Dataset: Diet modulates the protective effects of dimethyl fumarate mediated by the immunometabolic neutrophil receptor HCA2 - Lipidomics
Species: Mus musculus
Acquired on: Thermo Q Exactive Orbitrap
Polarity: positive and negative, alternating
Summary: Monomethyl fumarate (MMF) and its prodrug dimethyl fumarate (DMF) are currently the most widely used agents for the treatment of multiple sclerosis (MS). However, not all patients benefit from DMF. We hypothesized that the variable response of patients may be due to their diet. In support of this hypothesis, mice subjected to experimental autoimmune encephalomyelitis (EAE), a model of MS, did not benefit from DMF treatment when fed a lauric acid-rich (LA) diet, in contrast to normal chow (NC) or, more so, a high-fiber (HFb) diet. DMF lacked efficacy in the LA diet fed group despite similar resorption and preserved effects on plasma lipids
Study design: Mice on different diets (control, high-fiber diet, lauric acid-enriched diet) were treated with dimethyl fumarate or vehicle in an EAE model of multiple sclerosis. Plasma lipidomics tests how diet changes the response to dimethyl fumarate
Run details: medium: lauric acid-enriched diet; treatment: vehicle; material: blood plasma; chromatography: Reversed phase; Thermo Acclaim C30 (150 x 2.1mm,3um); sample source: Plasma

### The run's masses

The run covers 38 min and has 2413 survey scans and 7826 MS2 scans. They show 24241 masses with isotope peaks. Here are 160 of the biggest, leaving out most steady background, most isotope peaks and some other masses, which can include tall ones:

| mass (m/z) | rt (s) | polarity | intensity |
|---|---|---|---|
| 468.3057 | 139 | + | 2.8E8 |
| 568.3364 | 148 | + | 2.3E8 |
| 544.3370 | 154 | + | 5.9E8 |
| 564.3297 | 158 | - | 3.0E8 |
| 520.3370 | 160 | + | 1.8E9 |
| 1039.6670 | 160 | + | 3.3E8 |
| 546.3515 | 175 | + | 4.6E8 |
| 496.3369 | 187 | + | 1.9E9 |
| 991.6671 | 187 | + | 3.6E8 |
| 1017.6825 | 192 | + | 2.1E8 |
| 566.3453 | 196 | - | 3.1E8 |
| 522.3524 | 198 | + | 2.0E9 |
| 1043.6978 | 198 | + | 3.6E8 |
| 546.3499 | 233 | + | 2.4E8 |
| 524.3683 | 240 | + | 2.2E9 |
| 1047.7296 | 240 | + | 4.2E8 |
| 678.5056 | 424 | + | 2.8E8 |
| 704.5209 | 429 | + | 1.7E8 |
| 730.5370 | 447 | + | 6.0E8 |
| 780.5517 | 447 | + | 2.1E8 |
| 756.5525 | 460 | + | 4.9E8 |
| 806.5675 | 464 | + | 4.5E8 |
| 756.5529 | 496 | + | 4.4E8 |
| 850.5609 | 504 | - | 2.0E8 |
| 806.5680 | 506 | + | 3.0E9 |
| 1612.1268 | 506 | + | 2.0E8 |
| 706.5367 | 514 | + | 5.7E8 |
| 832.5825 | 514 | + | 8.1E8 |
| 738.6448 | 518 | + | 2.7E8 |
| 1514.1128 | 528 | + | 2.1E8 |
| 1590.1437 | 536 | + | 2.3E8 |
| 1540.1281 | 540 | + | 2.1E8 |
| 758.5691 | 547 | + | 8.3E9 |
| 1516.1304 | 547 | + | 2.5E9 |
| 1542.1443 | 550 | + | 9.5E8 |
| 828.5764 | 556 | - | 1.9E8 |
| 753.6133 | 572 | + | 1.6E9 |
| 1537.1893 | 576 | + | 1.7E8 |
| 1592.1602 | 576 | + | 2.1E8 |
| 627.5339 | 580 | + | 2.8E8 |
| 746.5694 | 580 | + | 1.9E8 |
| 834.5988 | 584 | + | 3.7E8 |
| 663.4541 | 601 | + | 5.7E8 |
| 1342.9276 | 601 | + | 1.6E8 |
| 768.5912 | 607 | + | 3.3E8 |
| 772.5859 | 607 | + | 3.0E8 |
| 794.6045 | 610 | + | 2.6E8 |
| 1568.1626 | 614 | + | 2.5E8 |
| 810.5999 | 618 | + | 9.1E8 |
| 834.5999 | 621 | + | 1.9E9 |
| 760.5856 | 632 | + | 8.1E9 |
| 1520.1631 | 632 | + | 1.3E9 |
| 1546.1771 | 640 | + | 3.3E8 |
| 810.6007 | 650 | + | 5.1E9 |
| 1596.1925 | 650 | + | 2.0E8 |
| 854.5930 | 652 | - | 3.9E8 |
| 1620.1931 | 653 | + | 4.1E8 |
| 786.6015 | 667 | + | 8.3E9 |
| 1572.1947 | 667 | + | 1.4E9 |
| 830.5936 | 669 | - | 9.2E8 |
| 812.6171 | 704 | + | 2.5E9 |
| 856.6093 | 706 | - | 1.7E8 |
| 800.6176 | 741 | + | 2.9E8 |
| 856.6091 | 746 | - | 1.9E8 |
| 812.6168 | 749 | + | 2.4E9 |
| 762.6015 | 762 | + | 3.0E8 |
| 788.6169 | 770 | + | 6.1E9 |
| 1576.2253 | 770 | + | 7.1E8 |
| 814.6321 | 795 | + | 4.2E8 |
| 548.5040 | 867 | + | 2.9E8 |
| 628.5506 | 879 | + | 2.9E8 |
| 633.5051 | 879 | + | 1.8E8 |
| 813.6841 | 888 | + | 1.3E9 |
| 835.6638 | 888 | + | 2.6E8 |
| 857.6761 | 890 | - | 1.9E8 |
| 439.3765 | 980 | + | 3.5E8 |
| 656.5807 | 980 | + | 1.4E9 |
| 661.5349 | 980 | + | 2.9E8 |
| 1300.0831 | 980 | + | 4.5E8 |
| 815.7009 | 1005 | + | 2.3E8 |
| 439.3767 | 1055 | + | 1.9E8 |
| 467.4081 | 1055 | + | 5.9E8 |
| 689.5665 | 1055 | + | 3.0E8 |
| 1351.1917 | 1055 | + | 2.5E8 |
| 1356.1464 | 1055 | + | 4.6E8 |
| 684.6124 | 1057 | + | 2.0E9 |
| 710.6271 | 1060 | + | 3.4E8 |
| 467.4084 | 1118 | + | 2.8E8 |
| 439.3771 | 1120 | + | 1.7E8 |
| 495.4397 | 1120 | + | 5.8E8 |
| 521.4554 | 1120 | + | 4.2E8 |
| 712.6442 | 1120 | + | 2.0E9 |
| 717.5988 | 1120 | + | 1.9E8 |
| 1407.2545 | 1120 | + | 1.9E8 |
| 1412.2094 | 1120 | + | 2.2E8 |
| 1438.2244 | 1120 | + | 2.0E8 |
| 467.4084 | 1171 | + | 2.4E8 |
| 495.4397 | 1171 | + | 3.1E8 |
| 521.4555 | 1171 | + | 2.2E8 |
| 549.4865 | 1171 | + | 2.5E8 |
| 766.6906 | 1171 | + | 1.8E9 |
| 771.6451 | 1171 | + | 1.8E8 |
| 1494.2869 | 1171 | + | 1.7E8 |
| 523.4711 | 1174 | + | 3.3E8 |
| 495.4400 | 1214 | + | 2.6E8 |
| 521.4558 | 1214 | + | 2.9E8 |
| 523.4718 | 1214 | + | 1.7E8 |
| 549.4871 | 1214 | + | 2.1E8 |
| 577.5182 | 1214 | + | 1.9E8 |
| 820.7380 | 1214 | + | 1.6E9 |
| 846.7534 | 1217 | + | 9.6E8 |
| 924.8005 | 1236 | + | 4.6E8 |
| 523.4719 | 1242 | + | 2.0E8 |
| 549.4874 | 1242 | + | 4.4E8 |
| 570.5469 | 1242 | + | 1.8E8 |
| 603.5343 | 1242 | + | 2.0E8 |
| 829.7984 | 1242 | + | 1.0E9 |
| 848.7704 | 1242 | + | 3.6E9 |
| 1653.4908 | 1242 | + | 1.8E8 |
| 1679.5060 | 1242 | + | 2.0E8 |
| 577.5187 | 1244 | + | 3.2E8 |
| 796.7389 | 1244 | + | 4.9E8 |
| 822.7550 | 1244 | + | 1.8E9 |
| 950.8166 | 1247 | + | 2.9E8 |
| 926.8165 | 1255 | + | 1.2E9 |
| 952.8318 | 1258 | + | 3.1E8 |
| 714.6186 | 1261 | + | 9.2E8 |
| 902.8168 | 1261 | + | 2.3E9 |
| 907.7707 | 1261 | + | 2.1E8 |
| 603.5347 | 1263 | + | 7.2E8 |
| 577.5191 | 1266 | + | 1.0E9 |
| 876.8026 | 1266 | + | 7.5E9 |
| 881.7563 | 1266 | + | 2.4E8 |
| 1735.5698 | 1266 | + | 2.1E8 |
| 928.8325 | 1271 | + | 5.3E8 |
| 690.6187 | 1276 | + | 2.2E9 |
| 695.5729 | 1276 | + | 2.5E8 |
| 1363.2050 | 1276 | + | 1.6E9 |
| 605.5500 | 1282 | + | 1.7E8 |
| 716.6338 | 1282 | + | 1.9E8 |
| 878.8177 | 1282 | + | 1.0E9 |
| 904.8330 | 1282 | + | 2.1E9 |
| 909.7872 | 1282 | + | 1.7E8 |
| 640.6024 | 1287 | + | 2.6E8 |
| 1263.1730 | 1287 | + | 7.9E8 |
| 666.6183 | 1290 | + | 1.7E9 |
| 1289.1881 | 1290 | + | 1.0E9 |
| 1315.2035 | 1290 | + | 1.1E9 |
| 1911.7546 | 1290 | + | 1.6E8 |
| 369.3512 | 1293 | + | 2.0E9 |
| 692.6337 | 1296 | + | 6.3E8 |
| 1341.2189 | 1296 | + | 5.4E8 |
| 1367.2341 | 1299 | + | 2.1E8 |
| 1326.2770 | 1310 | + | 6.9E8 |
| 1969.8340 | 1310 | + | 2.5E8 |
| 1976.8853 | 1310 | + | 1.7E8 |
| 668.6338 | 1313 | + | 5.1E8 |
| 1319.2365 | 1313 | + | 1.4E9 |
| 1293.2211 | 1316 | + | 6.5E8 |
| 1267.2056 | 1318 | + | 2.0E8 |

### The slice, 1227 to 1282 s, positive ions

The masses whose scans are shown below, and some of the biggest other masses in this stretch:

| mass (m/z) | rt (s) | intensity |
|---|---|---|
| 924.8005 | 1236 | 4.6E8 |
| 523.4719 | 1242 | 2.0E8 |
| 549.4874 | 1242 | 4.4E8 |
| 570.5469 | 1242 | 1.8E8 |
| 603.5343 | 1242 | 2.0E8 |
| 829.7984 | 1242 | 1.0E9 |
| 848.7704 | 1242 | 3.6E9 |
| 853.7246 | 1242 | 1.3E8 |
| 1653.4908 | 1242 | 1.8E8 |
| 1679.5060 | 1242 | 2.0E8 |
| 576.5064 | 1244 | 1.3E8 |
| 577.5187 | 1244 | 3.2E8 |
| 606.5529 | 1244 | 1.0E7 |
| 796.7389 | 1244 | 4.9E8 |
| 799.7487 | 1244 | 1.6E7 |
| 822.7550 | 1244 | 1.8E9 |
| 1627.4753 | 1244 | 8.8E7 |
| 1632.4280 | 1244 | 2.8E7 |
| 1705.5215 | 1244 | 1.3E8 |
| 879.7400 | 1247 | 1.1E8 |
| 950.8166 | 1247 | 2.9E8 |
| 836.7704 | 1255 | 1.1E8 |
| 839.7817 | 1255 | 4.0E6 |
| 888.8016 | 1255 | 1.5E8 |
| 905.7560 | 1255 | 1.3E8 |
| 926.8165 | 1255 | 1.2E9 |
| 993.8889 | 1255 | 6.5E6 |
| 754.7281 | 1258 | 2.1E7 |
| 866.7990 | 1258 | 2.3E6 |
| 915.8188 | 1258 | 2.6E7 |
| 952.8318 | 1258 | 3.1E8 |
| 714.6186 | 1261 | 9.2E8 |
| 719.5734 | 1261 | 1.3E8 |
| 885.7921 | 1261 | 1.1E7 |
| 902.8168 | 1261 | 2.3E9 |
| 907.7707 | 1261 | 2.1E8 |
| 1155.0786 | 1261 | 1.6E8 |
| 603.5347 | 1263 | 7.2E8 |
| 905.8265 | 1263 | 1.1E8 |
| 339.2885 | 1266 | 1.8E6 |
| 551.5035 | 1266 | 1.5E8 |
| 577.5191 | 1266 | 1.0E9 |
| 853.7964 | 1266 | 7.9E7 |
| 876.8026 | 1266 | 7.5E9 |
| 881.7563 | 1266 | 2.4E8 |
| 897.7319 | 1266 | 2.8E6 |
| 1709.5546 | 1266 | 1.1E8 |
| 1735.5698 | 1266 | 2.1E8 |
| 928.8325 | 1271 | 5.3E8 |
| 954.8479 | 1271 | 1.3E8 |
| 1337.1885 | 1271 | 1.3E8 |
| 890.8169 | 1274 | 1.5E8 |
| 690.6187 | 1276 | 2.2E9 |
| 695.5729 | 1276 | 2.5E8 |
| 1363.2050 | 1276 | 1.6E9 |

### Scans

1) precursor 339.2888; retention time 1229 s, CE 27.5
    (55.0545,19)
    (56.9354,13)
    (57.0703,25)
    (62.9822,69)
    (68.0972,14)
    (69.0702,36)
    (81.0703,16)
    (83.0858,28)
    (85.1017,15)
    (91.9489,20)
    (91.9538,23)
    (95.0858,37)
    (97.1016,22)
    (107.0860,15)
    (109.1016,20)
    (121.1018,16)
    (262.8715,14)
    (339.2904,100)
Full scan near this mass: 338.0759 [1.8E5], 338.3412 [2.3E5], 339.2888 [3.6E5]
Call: Ion formula C21H39O3+; adduct and structure open.
Assigned peaks: 339.2904 C21H39O3+ (precursor) | 121.1018 C9H13+ | 109.1016 C8H13+ | 107.0860 C8H11+ | 97.1016 C7H13+ | 95.0858 C7H11+ | 85.1017 C6H13+ | 83.0858 C6H11+ | 81.0703 C6H9+ | 69.0702 C5H9+ | 57.0703 C4H9+ | 55.0545 C4H7+

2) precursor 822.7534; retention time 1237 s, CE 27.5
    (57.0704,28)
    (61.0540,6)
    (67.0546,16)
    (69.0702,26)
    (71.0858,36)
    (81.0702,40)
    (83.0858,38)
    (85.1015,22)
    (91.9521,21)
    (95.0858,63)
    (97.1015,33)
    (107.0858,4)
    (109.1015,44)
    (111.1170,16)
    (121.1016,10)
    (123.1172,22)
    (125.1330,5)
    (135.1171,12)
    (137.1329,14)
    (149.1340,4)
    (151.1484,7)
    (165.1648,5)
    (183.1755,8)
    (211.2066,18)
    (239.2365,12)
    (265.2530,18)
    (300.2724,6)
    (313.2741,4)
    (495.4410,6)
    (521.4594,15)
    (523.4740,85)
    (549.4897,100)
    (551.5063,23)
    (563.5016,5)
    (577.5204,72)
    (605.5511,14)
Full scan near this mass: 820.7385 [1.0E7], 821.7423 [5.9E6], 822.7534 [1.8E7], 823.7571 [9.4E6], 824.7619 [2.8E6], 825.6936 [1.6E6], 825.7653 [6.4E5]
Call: triacylglycerol; TG 48:1; C51H96O6; [M+NH4]+.
Assigned peaks: 605.5511 C39H73O4+ | 577.5204 C37H69O4+ | 563.5016 C36H67O4+ | 551.5063 C35H67O4+ | 549.4897 C35H65O4+ | 523.4740 C33H63O4+ | 521.4594 C33H61O4+ | 495.4410 C31H59O4+ | 265.2530 C18H33O+ | 239.2365 C16H31O+ | 211.2066 C14H27O+ | 183.1755 C12H23O+ | 165.1648 C12H21+ | 151.1484 C11H19+ | 149.1340 C11H17+ | 137.1329 C10H17+ | 135.1171 C10H15+ | 125.1330 C9H17+ | 123.1172 C9H15+ | 121.1016 C9H13+ | 111.1170 C8H15+ | 109.1015 C8H13+ | 97.1015 C7H13+ | 95.0858 C7H11+ | 85.1015 C6H13+ | 83.0858 C6H11+ | 81.0702 C6H9+ | 71.0858 C5H11+ | 69.0702 C5H9+ | 67.0546 C5H7+ | 57.0704 C4H9+

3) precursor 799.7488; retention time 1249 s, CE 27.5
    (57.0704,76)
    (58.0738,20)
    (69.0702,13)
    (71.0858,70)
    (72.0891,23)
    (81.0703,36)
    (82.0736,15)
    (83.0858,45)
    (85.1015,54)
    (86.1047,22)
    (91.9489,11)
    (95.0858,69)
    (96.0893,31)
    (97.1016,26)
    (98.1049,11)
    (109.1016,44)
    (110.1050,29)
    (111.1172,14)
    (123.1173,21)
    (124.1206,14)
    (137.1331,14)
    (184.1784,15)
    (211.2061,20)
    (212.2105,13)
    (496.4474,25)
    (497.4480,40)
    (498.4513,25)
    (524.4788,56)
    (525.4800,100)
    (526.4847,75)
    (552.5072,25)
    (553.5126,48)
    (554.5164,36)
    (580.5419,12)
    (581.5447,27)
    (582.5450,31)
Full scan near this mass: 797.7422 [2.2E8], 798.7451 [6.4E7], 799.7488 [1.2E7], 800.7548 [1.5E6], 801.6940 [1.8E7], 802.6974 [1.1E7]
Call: By mass alone: 137.1331 C10H17+, 123.1173 C9H15+, 111.1172 C8H15+, 109.1016 C8H13+, 97.1016 C7H13+, 95.0858 C7H11+, 85.1015 C6H13+, 83.0858 C6H11+, 81.0703 C6H9+, 71.0858 C5H11+, 69.0702 C5H9+, 57.0704 C4H9+. Formula: undetermined. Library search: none.

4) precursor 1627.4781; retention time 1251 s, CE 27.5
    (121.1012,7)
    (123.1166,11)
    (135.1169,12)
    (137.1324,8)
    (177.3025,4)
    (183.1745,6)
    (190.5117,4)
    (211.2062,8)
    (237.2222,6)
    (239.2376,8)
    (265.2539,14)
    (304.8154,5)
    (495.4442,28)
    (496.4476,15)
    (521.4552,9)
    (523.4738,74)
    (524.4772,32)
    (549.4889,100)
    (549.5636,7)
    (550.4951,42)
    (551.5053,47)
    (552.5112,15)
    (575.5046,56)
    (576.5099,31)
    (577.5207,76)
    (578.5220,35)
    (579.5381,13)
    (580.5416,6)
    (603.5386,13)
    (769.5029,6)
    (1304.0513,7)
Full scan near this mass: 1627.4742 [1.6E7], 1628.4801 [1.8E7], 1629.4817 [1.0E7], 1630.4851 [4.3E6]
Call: This mass peaks at the same time as that of scan 2, and the two masses fit one molecule, C51H96O6, as [M+NH4]+ there and [2M+NH4]+ here. So this ion is probably C102H196NO12+.

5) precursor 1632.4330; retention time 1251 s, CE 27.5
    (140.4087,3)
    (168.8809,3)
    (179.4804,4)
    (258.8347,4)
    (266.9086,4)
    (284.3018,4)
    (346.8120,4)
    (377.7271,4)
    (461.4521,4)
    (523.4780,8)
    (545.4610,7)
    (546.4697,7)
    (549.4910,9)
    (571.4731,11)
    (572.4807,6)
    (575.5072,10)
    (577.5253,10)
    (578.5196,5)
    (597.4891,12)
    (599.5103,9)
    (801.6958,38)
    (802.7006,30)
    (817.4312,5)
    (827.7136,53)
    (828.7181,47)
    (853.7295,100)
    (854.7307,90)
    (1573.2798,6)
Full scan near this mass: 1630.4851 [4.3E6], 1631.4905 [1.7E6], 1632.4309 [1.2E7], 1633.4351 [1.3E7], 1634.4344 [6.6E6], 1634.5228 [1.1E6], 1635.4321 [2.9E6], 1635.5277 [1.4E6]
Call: This mass peaks at the same time as that of scan 2, and together they fit one molecule, C51H96O6, as [M+NH4]+ there and [2M+Na]+ here. So this ion is probably C102H192NaO12+.

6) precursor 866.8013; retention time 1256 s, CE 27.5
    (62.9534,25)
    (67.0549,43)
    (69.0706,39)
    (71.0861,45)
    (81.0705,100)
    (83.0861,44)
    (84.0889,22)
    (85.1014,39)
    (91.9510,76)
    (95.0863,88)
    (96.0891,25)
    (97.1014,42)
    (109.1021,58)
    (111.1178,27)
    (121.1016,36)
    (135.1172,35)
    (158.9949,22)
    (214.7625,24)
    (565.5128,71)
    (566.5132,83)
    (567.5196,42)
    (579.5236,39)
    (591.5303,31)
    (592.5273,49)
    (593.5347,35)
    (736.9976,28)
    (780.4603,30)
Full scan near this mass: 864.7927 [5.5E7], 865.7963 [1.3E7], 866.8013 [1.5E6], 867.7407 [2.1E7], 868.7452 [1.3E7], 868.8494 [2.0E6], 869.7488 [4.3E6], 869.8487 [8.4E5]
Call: By mass alone: 135.1172 C10H15+, 121.1016 C9H13+, 111.1178 C8H15+, 109.1021 C8H13+, 97.1014 C7H13+, 95.0863 C7H11+, 85.1014 C6H13+, 83.0861 C6H11+, 81.0705 C6H9+, 71.0861 C5H11+, 69.0706 C5H9+, 67.0549 C5H7+. Formula: undetermined. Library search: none.

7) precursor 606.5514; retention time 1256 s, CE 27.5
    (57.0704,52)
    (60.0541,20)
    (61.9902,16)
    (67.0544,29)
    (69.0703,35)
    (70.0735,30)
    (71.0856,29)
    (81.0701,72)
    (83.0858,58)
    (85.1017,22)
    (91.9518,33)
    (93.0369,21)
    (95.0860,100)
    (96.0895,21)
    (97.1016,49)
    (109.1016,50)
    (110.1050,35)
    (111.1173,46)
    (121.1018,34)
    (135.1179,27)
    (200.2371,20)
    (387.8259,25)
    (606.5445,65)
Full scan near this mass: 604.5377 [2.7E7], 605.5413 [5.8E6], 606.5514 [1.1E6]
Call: By mass alone: 135.1179 C10H15+, 121.1018 C9H13+, 111.1173 C8H15+, 109.1016 C8H13+, 97.1016 C7H13+, 95.0860 C7H11+, 85.1017 C6H13+, 83.0858 C6H11+, 81.0701 C6H9+, 71.0856 C5H11+, 69.0703 C5H9+, 67.0544 C5H7+, 57.0704 C4H9+. Formula: undetermined. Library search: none.

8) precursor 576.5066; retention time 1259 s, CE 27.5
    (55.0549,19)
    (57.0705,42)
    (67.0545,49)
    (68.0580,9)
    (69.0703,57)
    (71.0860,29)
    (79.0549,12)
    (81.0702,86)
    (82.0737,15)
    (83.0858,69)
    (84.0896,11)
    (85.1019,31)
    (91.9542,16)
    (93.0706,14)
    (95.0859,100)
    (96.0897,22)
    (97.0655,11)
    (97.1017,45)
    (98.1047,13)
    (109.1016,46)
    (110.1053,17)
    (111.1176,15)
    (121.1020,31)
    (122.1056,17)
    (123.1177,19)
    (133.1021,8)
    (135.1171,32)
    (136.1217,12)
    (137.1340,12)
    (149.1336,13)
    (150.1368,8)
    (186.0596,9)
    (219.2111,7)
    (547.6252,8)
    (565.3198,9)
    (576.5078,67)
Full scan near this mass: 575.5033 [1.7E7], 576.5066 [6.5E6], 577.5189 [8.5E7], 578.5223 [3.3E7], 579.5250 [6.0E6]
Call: By mass alone: 149.1336 C11H17+, 137.1340 C10H17+, 135.1171 C10H15+, 133.1021 C10H13+, 123.1177 C9H15+, 121.1020 C9H13+, 111.1176 C8H15+, 109.1016 C8H13+, 97.1017 C7H13+, 95.0859 C7H11+, 93.0706 C7H9+, 85.1019 C6H13+, 83.0858 C6H11+, 81.0702 C6H9+, 79.0549 C6H7+, 71.0860 C5H11+, 69.0703 C5H9+, 67.0545 C5H7+, 57.0705 C4H9+, 55.0549 C4H7+. Formula: undetermined. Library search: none.

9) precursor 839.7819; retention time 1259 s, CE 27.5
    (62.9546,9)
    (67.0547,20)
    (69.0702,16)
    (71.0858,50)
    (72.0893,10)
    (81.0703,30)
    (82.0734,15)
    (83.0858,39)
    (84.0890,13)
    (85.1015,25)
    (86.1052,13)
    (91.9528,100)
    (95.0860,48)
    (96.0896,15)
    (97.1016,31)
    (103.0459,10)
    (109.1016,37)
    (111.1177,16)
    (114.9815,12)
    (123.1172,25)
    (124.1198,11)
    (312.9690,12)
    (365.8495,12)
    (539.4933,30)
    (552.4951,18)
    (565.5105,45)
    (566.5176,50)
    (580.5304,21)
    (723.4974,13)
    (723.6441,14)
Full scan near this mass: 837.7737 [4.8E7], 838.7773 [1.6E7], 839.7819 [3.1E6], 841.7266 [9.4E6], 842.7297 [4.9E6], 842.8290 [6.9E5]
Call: Ion formula C51H103N2O6+; adduct and structure open. Another ion of the same compound would help confirm this.
Assigned peaks: 580.5304 C36H70NO4+ | 566.5176 C35H68NO4+ | 123.1172 C9H15+ | 111.1177 C8H15+ | 109.1016 C8H13+ | 97.1016 C7H13+ | 95.0860 C7H11+ | 85.1015 C6H13+ | 83.0858 C6H11+ | 81.0703 C6H9+ | 71.0858 C5H11+ | 69.0702 C5H9+ | 67.0547 C5H7+

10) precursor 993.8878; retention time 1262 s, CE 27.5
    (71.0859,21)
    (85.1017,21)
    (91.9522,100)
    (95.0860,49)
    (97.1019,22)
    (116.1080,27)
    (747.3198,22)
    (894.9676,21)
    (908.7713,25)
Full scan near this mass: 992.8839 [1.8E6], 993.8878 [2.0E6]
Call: By mass alone: 97.1019 C7H13+, 95.0860 C7H11+, 85.1017 C6H13+, 71.0859 C5H11+. Formula: undetermined. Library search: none.

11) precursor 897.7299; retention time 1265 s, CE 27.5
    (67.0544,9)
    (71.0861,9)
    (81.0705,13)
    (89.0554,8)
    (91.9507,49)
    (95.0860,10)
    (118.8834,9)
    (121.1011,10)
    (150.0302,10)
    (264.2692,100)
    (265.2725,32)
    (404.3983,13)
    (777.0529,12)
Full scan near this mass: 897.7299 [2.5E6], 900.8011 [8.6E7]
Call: Ion formula C55H102KO6+; adduct and structure open. Another ion of the same compound would help confirm this. Much of the strong signal is not assigned to this ion.

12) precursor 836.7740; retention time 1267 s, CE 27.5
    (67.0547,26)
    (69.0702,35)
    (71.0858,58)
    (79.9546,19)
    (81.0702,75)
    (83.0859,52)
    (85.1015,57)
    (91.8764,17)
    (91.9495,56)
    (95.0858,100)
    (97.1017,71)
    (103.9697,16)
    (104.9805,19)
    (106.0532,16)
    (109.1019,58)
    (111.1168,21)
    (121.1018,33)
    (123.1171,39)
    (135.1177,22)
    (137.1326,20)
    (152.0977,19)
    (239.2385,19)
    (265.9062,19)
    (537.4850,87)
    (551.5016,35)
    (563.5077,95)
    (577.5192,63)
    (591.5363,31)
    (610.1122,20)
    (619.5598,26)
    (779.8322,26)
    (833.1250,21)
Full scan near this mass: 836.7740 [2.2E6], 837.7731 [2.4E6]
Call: Ion formula C52H102NO6+; adduct and structure open.
Assigned peaks: 591.5363 C38H71O4+ | 577.5192 C37H69O4+ | 563.5077 C36H67O4+ | 551.5016 C35H67O4+ | 537.4850 C34H65O4+ | 239.2385 C16H31O+ | 137.1326 C10H17+ | 135.1177 C10H15+ | 123.1171 C9H15+ | 121.1018 C9H13+ | 111.1168 C8H15+ | 109.1019 C8H13+ | 97.1017 C7H13+ | 95.0858 C7H11+ | 85.1015 C6H13+ | 83.0859 C6H11+ | 81.0702 C6H9+ | 71.0858 C5H11+ | 69.0702 C5H9+ | 67.0547 C5H7+

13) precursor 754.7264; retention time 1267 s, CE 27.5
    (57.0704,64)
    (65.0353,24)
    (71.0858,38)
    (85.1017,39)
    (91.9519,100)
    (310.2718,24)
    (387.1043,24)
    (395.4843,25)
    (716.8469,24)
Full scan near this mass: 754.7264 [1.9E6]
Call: Best ion formula, uncertain: C47H96NO5+.

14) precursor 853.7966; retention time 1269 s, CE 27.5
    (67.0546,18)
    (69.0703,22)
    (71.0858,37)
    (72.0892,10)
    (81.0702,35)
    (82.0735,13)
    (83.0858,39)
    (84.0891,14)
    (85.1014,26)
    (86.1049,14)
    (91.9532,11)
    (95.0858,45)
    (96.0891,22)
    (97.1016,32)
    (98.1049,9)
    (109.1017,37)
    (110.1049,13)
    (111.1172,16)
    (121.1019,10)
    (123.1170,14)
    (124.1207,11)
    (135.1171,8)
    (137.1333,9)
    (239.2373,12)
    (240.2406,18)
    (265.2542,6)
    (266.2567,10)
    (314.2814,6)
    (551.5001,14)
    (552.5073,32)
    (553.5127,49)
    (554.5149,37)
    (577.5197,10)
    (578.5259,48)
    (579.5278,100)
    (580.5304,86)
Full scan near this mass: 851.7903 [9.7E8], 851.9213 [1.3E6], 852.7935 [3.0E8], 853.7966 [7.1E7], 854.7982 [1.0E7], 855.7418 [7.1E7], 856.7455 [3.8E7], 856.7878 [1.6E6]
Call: Ion formula C52H105N2O6+; adduct and structure open. Another ion of the same compound would help confirm this.
Assigned peaks: 580.5304 C36H70NO4+ | 577.5197 C32H69N2O6+ | 554.5149 C34H68NO4+ | 265.2542 C18H33O+ | 239.2373 C16H31O+ | 137.1333 C10H17+ | 135.1171 C10H15+ | 123.1170 C9H15+ | 121.1019 C9H13+ | 111.1172 C8H15+ | 109.1017 C8H13+ | 97.1016 C7H13+ | 95.0858 C7H11+ | 85.1014 C6H13+ | 83.0858 C6H11+ | 81.0702 C6H9+ | 71.0858 C5H11+ | 69.0703 C5H9+ | 67.0546 C5H7+

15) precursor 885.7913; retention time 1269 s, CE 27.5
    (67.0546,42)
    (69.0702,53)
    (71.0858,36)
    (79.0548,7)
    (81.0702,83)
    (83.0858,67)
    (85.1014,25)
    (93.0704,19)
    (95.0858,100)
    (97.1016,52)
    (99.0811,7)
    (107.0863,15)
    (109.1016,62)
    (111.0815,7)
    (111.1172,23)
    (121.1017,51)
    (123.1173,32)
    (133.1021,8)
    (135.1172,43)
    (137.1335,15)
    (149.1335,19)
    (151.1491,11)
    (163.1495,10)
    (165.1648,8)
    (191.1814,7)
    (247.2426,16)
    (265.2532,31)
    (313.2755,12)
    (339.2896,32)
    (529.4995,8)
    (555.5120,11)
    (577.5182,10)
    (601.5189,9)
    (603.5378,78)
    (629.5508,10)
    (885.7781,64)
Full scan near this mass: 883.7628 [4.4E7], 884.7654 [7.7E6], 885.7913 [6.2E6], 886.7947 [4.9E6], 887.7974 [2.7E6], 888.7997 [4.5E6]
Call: Ion C57H105O6+, likely [M+H]+ of C57H104O6; structure open. Likely class: Glycerolipids.
Assigned peaks: 629.5508 C41H73O4+ | 603.5378 C39H71O4+ | 601.5189 C39H69O4+ | 577.5182 C37H69O4+ | 555.5120 C38H67O2+ | 529.4995 C36H65O2+ | 339.2896 C21H39O3+ | 313.2755 C19H37O3+ | 265.2532 C18H33O+ | 247.2426 C18H31+ | 191.1814 C14H23+ | 165.1648 C12H21+ | 163.1495 C12H19+ | 151.1491 C11H19+ | 149.1335 C11H17+ | 137.1335 C10H17+ | 135.1172 C10H15+ | 133.1021 C10H13+ | 123.1173 C9H15+ | 121.1017 C9H13+ | 111.1172 C8H15+ | 111.0815 C7H11O+ | 109.1016 C8H13+ | 107.0863 C8H11+ | 99.0811 C6H11O+ | 97.1016 C7H13+ | 95.0858 C7H11+ | 93.0704 C7H9+ | 85.1014 C6H13+ | 83.0858 C6H11+ | 81.0702 C6H9+ | 79.0548 C6H7+ | 71.0858 C5H11+ | 69.0702 C5H9+ | 67.0546 C5H7+

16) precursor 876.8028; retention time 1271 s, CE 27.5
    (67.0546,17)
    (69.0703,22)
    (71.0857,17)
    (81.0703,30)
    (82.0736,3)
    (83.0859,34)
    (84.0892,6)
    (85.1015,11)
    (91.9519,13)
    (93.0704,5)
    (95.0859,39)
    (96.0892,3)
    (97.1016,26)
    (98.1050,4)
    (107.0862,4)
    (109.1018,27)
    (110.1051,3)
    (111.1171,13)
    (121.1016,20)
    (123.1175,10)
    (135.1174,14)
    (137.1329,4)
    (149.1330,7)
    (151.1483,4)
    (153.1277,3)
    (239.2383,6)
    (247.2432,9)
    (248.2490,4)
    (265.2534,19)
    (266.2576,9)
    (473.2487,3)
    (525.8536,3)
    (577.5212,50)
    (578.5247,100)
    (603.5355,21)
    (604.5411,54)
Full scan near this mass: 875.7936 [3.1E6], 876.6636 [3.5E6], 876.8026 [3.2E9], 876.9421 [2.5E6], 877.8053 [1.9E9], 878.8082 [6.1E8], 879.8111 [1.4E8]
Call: Appears at about the same time as scan 11, and the two masses fit one molecule, C55H102O6, as [M+K]+ there and [M+NH4]+ here. triacylglycerol; TG 52:2; C55H102O6; [M+NH4]+.
Assigned peaks: 603.5355 C39H71O4+ | 577.5212 C37H69O4+ | 265.2534 C18H33O+ | 247.2432 C18H31+ | 239.2383 C16H31O+ | 151.1483 C11H19+ | 149.1330 C11H17+ | 135.1174 C10H15+ | 123.1175 C9H15+ | 121.1016 C9H13+ | 111.1171 C8H15+ | 109.1018 C8H13+ | 107.0862 C8H11+ | 97.1016 C7H13+ | 95.0859 C7H11+ | 93.0704 C7H9+ | 85.1015 C6H13+ | 83.0859 C6H11+ | 81.0703 C6H9+ | 71.0857 C5H11+ | 69.0703 C5H9+ | 67.0546 C5H7+

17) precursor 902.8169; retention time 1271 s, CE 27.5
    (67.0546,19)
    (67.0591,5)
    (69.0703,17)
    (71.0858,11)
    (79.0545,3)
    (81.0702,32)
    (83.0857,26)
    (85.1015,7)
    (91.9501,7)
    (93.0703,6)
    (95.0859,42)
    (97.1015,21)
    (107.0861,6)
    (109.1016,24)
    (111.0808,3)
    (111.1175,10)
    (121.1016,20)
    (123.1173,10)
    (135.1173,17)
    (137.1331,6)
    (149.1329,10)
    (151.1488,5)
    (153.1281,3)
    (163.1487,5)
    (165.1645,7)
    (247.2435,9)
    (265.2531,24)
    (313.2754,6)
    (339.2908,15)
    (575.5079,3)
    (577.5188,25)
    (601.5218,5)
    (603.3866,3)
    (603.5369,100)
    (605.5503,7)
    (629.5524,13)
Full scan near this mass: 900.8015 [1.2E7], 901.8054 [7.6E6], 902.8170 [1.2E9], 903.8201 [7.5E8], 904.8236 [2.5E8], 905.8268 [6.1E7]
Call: Appears at about the same time as scan 15, and together they fit one molecule, C57H104O6, as [M+H]+ there and [M+NH4]+ here. triacylglycerol; TG 54:3; C57H104O6; [M+NH4]+.
Assigned peaks: 629.5524 C41H73O4+ | 605.5503 C39H73O4+ | 603.5369 C39H71O4+ | 601.5218 C39H69O4+ | 577.5188 C37H69O4+ | 339.2908 C21H39O3+ | 313.2754 C19H37O3+ | 265.2531 C18H33O+ | 247.2435 C18H31+ | 165.1645 C12H21+ | 163.1487 C12H19+ | 151.1488 C11H19+ | 149.1329 C11H17+ | 137.1331 C10H17+ | 135.1173 C10H15+ | 123.1173 C9H15+ | 121.1016 C9H13+ | 111.1175 C8H15+ | 109.1016 C8H13+ | 107.0861 C8H11+ | 97.1015 C7H13+ | 95.0859 C7H11+ | 93.0703 C7H9+ | 85.1015 C6H13+ | 83.0857 C6H11+ | 81.0702 C6H9+ | 71.0858 C5H11+ | 69.0703 C5H9+ | 67.0546 C5H7+

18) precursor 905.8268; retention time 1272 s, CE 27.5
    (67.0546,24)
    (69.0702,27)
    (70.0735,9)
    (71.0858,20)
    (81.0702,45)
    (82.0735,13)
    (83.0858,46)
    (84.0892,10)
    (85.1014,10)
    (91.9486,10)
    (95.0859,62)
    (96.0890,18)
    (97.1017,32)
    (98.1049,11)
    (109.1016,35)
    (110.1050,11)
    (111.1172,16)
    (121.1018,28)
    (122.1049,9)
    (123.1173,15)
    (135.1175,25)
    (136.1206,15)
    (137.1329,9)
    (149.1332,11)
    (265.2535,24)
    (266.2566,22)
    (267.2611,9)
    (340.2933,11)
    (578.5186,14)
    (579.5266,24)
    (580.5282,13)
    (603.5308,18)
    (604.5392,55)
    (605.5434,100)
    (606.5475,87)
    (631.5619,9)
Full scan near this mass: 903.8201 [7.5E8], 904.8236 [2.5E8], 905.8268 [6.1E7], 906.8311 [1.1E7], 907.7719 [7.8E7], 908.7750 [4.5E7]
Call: Ion formula C56H109N2O6+; adduct and structure open. Another ion of the same compound would help confirm this.
Assigned peaks: 631.5619 C36H75N2O6+ | 606.5475 C38H72NO4+ | 605.5434 C34H73N2O6+ | 603.5308 C34H71N2O6+ | 580.5282 C36H70NO4+ | 578.5186 C36H68NO4+ | 265.2535 C18H33O+ | 149.1332 C11H17+ | 137.1329 C10H17+ | 135.1175 C10H15+ | 123.1173 C9H15+ | 121.1018 C9H13+ | 111.1172 C8H15+ | 109.1016 C8H13+ | 97.1017 C7H13+ | 95.0859 C7H11+ | 85.1014 C6H13+ | 83.0858 C6H11+ | 81.0702 C6H9+ | 71.0858 C5H11+ | 69.0702 C5H9+ | 67.0546 C5H7+

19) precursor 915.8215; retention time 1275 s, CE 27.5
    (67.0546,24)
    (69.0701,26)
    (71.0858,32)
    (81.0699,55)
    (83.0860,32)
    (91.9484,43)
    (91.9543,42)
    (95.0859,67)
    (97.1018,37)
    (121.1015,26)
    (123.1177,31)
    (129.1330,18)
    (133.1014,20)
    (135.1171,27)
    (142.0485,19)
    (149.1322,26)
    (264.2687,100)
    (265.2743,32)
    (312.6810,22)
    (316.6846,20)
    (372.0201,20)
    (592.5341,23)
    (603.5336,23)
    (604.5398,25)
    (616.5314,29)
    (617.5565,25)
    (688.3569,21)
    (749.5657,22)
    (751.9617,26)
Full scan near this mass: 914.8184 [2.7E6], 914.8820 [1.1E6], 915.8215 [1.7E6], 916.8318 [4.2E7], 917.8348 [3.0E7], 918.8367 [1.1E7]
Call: Best ion formula, uncertain: C58H108NO6+. The selected precursor is its M+1 isotope peak.

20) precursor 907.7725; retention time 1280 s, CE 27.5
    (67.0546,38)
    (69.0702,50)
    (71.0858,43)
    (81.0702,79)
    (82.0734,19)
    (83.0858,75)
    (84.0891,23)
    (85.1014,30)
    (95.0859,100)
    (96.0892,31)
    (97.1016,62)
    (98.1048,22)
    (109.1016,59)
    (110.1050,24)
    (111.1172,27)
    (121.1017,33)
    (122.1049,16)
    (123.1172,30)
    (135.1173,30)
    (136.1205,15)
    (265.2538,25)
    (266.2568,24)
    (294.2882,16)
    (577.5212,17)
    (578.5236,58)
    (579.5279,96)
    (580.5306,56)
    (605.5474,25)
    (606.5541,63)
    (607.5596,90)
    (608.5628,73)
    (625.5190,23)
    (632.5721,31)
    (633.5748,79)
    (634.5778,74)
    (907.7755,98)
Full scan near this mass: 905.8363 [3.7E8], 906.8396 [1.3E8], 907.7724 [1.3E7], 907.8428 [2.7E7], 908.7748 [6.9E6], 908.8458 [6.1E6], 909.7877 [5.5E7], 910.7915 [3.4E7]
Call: Comes out with scan 17, and the two masses fit one molecule, C57H104O6, as [M+NH4]+ there and [M+Na]+ here. The ion is then C57H104NaO6+.
Assigned peaks: 907.7755 C57H104NaO6+ (precursor) | 265.2538 C18H33O+ | 135.1173 C10H15+ | 123.1172 C9H15+ | 121.1017 C9H13+ | 111.1172 C8H15+ | 109.1016 C8H13+ | 97.1016 C7H13+ | 95.0859 C7H11+ | 85.1014 C6H13+ | 83.0858 C6H11+ | 81.0702 C6H9+ | 71.0858 C5H11+ | 69.0702 C5H9+ | 67.0546 C5H7+

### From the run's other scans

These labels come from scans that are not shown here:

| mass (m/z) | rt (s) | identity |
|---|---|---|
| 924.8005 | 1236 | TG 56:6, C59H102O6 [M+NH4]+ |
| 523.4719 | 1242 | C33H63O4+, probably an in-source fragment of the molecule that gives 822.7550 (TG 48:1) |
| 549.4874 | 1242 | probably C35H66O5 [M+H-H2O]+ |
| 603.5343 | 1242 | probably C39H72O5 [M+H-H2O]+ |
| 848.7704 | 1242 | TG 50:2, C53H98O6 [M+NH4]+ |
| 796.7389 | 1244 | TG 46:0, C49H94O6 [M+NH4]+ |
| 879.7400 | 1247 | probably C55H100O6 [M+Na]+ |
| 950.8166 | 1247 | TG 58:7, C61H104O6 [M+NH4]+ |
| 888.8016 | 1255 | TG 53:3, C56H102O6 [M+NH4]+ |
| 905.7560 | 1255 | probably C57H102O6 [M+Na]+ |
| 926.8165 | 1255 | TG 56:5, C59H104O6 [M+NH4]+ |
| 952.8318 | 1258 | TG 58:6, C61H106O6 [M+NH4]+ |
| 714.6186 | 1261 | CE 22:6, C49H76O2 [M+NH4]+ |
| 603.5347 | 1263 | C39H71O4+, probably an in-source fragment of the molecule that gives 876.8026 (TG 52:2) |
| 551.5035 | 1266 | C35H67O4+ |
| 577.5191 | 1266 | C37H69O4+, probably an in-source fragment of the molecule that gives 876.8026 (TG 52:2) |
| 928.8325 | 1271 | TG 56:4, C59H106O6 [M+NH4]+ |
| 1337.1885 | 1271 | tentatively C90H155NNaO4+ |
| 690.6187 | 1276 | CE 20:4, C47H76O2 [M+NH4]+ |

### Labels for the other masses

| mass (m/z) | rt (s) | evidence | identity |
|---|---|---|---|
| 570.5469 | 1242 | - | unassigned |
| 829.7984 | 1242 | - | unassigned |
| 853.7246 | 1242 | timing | probably [M+Na]+ of the molecule that gives 848.7704 (TG 50:2) |
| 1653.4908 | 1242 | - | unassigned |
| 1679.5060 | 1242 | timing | probably [2M+NH4]+ of the molecule that gives 848.7704 (TG 50:2) |
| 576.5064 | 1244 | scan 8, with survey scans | probably an isotope peak of 575.5030 |
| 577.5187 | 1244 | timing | probably an in-source fragment of the molecule that gives 822.7550 (TG 48:1) |
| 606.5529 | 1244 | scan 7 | unassigned |
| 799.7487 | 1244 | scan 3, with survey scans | probably an isotope peak of 796.7389 |
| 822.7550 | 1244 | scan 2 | TG 48:1, C51H96O6 [M+NH4]+ |
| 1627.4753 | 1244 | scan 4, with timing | probably [2M+NH4]+ of the molecule that gives 822.7550 (TG 48:1) |
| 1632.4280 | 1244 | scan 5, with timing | probably [2M+Na]+ of the molecule that gives 822.7550 (TG 48:1) |
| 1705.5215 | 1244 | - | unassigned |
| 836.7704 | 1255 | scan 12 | C52H102NO6+ |
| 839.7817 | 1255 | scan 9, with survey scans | probably an isotope peak of 836.7704, and not the ion that its scan alone suggests |
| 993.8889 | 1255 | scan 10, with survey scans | probably an isotope peak of 992.8865 |
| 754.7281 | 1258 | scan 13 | tentatively C47H96NO5+ |
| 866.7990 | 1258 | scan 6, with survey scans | probably an isotope peak of 862.7863 |
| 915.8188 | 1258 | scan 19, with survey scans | probably an isotope peak of 914.8160 |
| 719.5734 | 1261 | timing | probably [M+Na]+ of the molecule that gives 714.6186 (CE 22:6) |
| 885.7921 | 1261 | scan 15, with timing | probably [M+H]+ of the molecule that gives 902.8168 (TG 54:3) |
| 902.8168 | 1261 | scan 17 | TG 54:3, C57H104O6 [M+NH4]+ |
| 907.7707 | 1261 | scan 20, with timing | probably [M+Na]+ of the molecule that gives 902.8168 (TG 54:3) |
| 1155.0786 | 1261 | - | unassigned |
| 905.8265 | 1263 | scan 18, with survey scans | probably an isotope peak of 902.8168, and not the ion that its scan alone suggests |
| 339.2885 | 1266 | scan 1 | C21H39O3+ |
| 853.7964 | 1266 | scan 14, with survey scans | probably an isotope peak of 850.7870, and not the ion that its scan alone suggests |
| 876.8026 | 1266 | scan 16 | TG 52:2, C55H102O6 [M+NH4]+ |
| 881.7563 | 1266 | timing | probably [M+Na]+ of the molecule that gives 876.8026 (TG 52:2) |
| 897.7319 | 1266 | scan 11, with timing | probably [M+K]+ of the molecule that gives 876.8026 (TG 52:2) |
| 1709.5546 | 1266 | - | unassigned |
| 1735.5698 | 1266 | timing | probably [2M+NH4]+ of the molecule that gives 876.8026 (TG 52:2) |
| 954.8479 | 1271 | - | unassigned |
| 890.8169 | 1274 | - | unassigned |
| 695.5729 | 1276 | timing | probably [M+Na]+ of the molecule that gives 690.6187 (CE 20:4) |
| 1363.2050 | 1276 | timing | probably [2M+NH4]+ of the molecule that gives 690.6187 (CE 20:4) |

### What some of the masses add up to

- At 1242 s, 3 masses probably come from one molecule, TG 50:2 (C53H98O6): 848.7704 [M+NH4]+, 853.7246 [M+Na]+ and 1679.5060 [2M+NH4]+.
- At 1244 s, 5 masses probably come from one molecule, TG 48:1 (C51H96O6): 822.7550 [M+NH4]+, 1632.4280 [2M+Na]+, 1627.4753 [2M+NH4]+, 523.4719 fragment and 577.5187 fragment.
- At 1261 s, 3 masses probably come from one molecule, TG 54:3 (C57H104O6): 902.8168 [M+NH4]+, 885.7921 [M+H]+ and 907.7707 [M+Na]+.
- At 1261 s, 2 masses probably come from one molecule, CE 22:6 (C49H76O2): 714.6186 [M+NH4]+ and 719.5734 [M+Na]+.
- At 1266 s, 6 masses probably come from one molecule, TG 52:2 (C55H102O6): 876.8026 [M+NH4]+, 881.7563 [M+Na]+, 897.7319 [M+K]+, 1735.5698 [2M+NH4]+, 577.5191 fragment and 603.5347 fragment.
- At 1276 s, 3 masses probably come from one molecule, CE 20:4 (C47H76O2): 690.6187 [M+NH4]+, 695.5729 [M+Na]+ and 1363.2050 [2M+NH4]+.